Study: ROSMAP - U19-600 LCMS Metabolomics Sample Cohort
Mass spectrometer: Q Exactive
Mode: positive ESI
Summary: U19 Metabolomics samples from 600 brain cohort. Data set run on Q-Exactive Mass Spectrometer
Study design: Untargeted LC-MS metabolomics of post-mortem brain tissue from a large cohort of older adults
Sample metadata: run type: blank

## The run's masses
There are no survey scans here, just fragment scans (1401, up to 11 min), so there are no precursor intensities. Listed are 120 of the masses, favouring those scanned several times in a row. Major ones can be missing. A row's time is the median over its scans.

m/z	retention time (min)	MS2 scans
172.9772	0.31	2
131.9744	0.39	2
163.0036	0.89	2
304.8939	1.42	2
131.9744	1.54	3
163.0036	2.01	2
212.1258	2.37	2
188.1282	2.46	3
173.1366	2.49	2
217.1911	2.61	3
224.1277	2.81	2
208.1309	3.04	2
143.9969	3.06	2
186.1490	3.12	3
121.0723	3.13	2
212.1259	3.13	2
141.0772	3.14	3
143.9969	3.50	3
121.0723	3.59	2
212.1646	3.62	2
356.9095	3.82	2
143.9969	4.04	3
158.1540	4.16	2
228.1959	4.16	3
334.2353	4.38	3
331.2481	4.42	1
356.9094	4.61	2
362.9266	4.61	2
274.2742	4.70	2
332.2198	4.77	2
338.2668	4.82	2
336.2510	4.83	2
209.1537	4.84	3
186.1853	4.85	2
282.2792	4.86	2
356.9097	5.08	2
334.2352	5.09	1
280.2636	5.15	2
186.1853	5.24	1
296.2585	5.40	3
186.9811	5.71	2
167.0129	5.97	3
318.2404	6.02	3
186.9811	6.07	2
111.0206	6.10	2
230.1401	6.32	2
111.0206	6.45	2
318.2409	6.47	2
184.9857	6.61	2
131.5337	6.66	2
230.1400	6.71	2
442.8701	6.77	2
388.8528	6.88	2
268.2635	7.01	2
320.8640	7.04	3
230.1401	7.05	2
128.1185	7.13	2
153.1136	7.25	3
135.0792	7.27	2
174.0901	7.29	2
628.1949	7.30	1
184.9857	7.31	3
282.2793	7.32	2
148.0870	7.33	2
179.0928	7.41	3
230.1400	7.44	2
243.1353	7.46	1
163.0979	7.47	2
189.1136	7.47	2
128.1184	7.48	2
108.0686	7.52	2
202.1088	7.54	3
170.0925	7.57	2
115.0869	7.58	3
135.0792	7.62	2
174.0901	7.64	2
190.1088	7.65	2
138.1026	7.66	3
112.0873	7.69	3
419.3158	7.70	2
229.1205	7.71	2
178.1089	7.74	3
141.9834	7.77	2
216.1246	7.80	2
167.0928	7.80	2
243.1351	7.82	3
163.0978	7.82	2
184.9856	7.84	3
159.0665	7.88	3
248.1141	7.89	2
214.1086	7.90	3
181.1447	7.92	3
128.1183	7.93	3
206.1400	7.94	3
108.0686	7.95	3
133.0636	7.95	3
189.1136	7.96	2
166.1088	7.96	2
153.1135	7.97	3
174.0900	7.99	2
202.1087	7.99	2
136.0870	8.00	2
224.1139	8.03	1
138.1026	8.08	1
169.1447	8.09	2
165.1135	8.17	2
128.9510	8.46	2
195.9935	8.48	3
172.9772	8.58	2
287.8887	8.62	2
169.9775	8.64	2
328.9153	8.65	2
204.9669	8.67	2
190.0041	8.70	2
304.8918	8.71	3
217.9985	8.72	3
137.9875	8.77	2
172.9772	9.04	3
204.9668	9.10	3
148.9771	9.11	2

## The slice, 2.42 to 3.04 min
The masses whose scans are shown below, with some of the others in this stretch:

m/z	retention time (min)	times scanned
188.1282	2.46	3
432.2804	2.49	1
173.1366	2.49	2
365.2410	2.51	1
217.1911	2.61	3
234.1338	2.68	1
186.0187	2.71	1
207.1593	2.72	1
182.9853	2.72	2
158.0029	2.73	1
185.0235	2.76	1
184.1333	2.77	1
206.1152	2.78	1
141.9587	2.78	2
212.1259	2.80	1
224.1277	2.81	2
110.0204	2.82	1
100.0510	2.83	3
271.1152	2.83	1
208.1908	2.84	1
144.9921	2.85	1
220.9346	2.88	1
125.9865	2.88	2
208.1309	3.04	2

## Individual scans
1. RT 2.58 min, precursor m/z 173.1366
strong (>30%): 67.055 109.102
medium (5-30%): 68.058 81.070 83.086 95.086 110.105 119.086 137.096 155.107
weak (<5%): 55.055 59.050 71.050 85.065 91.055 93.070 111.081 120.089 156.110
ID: Composition C9H18NO2+; not identified further. The selected precursor is its M+1 isotope peak. Estimated probability 0.98.

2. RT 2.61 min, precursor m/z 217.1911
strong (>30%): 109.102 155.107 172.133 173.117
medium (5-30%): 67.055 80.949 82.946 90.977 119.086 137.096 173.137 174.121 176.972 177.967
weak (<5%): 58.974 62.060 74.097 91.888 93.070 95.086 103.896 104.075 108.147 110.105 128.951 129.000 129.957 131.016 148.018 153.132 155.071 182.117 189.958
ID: Tentative composition C11H25N2O2+. Another ion of the same compound would help confirm this. Some main peaks are unassigned, so the spectrum may be mixed.

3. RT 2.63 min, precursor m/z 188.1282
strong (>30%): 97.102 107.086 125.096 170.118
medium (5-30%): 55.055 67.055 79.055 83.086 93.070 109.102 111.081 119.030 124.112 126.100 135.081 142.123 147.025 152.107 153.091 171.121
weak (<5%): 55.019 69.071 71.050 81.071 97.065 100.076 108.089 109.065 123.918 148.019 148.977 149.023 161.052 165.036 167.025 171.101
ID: Tentatively 9-amino-9-oxononanoic acid, NC(=O)CCCCCCCC(=O)O (C9H17NO3, [M+H]+). Estimated probability 0.51. Class: Fatty Acyls.
Ranked candidates for C9H17NO3 [M+H]+: 9-amino-9-oxononanoic acid, NC(=O)CCCCCCCC(=O)O 51% | 8-amino-7-oxononanoic acid, CC(N)C(=O)CCCCCC(=O)O 7% | 8-amino-2-methyl-8-oxooctanoic acid, CC(CCCCCC(N)=O)C(=O)O 5% | something else 37%
Fragment ions: 55.055: C4H7+ | 67.055: C5H7+ | 79.055: C6H7+ | 81.071: C6H9+ | 83.086: C6H11+ | 93.070: C7H9+ | 97.102: C7H13+ (C2H5NO3 lost) | 107.086: C8H11+ | 109.102: C8H13+ (CH5NO3 lost) | 111.081: C7H11O+ (C2H7NO2 lost) | 124.112: C8H14N+ (CH2O2 + H2O lost) | 125.096: C8H13O+ (CH5NO2 lost) | 135.081: C9H11O+ (2 H2O + NH3 lost) | 142.123: C8H16NO+ (CH2O2 lost) | 152.107: C9H14NO+ (2 H2O lost) | 153.091: C9H13O2+ (H2O + NH3 lost) | 170.118: C9H16NO2+ (H2O lost) | 171.101: C9H15O3+ (NH3 lost)

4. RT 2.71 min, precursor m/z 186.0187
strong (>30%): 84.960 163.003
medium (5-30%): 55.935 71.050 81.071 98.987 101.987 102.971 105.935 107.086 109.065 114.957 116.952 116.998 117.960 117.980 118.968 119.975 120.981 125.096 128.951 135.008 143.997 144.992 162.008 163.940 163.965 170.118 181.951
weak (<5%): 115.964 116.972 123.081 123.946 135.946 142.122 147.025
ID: Likely inorganic or metal-containing ion. This scan alone may not settle the call. Estimated probability 0.78.

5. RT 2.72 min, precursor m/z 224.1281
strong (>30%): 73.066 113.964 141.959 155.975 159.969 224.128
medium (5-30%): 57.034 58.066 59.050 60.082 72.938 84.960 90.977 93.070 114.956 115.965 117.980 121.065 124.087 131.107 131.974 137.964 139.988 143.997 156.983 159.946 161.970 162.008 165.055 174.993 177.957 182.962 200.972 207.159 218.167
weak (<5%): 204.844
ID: Tentative composition C12H18NO3+. Some main peaks are unassigned, so the spectrum may be mixed.

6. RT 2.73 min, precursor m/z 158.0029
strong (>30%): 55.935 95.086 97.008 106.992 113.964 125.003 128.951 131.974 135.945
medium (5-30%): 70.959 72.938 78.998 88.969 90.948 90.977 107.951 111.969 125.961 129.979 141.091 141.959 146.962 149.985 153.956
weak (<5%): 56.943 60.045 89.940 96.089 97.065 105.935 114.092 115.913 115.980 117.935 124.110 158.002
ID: Likely iron adduct ion: FeC5H10O2+. This scan alone may not settle the call. Estimated probability 0.95.

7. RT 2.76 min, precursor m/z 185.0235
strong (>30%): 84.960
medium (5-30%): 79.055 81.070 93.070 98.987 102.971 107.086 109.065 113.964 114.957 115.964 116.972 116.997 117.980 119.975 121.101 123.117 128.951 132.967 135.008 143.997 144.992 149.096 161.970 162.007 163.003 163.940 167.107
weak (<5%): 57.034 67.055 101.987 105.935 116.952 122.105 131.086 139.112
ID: Likely inorganic or metal-containing ion. This scan alone may not settle the call. Estimated probability 0.78.

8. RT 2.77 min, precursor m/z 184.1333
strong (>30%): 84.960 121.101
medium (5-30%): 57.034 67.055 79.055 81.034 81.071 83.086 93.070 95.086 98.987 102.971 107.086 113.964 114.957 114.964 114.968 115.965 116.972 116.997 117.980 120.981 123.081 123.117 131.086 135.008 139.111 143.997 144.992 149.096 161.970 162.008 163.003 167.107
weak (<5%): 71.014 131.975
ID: Likely formula C10H14O2 ([M+NH4]+, ion C10H18NO2+). Some main peaks are unassigned, so the spectrum may be mixed.

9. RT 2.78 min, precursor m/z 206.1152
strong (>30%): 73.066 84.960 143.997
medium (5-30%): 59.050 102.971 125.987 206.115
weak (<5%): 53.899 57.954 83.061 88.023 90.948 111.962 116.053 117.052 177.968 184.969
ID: Composition C10H17NNaO2+; not identified further. Another ion of the same compound would help confirm this. Some main peaks are unassigned, so the spectrum may be mixed.

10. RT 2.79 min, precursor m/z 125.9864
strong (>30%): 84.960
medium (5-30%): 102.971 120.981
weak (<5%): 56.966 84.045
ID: Likely calcium adduct ion: CaC3H4NO2+. Estimated probability 0.65.

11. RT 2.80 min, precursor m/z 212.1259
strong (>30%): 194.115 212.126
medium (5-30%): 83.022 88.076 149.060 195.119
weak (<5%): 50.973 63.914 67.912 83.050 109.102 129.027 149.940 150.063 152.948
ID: Neutral losses: H2O to 194.115. Fragments with one fitting formula: 88.076 C4H10NO+. Tentative formulas, best first: C9H19NNaO3+, score 0.18. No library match.

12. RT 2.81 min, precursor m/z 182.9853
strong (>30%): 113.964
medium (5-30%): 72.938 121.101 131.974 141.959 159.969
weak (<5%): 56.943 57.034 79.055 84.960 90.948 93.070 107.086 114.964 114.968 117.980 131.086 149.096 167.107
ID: Likely inorganic or metal-containing ion. Estimated probability 0.80.

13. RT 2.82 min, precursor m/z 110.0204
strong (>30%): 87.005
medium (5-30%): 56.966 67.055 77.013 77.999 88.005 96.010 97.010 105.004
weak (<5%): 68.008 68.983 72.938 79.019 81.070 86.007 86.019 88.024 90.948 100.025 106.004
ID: Likely inorganic or metal-containing ion. Estimated probability 0.91.

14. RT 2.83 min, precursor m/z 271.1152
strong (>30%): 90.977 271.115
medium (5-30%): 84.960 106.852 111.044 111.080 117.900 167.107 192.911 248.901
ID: Fragments with one fitting formula: 111.080 C7H11O+. Formula: undetermined. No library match.

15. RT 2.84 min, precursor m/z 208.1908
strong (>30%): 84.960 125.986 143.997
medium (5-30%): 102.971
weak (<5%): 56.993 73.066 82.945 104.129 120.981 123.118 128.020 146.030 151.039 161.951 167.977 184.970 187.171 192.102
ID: Tentative composition C10H26NO3+. Another ion of the same compound would help confirm this. Some main peaks are unassigned, so the spectrum may be mixed.

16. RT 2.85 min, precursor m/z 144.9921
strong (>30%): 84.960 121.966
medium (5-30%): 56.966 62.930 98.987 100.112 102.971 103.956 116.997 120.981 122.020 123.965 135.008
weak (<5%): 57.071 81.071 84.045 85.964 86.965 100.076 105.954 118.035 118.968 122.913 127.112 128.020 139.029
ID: Likely inorganic or metal-containing ion. Estimated probability 0.80.

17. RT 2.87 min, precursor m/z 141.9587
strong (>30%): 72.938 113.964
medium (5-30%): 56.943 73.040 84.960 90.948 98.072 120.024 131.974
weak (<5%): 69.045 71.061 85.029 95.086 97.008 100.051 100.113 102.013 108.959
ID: Likely inorganic or metal-containing ion. Estimated probability 0.80.

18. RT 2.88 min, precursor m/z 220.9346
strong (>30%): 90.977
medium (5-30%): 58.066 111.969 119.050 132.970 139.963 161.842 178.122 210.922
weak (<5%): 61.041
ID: Likely inorganic or metal-containing ion. Estimated probability 0.80.

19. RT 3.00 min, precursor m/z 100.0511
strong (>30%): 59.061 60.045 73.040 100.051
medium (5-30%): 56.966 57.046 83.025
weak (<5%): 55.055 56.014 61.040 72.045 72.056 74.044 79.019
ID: Tentative composition C3H6N3O+. The call may need more than this one scan. Estimated probability 0.74.
Ranked candidates for C3H5N3O [M+H]+: cyanomethylurea, N#CCNC(N)=O 11% | 5-amino-1H-imidazol-4-ol, Nc1[nH]cnc1O 4% | N=C1OC(=N)C1N (in silico) 4% | 4-amino-1,3-dihydroimidazol-2-one, Nc1c[nH]c(=O)[nH]1 3% | 2,5-dihydro-1H-1,3,5-triazin-6-one, O=C1NC=NCN1 3% | something else 75%
Fragment ions: 56.014: C2H2NO+ (CH4N2 lost) | 57.046: C2H5N2+ (HNCO lost) | 60.045: C2H6NO+ (CN2 lost) | 73.040: C2H5N2O+ (HCN lost) | 83.025: C3H3N2O+ (NH3 lost) | 100.051: C3H6N3O+ (precursor)

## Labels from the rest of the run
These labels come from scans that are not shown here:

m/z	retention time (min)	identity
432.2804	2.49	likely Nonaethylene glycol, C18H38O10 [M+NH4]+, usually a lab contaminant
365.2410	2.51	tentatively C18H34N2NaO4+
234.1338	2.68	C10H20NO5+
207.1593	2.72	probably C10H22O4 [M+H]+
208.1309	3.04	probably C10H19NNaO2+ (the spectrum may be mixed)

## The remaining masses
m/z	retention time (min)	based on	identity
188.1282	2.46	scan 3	tentatively 9-amino-9-oxononanoic acid, C9H17NO3 [M+H]+
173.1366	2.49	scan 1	perhaps an isotope peak of C9H18NO2+
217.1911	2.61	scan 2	tentatively C11H25N2O2+ (the spectrum may be mixed)
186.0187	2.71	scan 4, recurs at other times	probably an inorganic or metal-containing ion (perhaps background, or a peak's tail)
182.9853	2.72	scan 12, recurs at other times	probably an inorganic or metal-containing ion (perhaps background, or a peak's tail)
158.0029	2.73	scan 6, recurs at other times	probably an iron adduct ion (perhaps background, or a peak's tail)
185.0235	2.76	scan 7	probably an inorganic or metal-containing ion
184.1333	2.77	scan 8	probably C10H14O2 [M+NH4]+ (the spectrum may be mixed)
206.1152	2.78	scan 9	probably C10H17NNaO2+ (the spectrum may be mixed)
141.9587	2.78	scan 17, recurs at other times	probably an inorganic or metal-containing ion (perhaps background, or a peak's tail)
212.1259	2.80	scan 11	unlabelled
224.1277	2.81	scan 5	tentatively C12H18NO3+ (the spectrum may be mixed)
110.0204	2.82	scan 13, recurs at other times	probably an inorganic or metal-containing ion (perhaps background, or a peak's tail)
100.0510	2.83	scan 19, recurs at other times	tentatively C3H6N3O+ (perhaps background, or a peak's tail)
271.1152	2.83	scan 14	unlabelled
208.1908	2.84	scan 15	tentatively C10H26NO3+ (the spectrum may be mixed)
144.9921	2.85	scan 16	probably an inorganic or metal-containing ion
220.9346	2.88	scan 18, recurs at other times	probably an inorganic or metal-containing ion (perhaps background, or a peak's tail)
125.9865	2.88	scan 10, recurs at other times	probably a calcium adduct ion (perhaps background, or a peak's tail)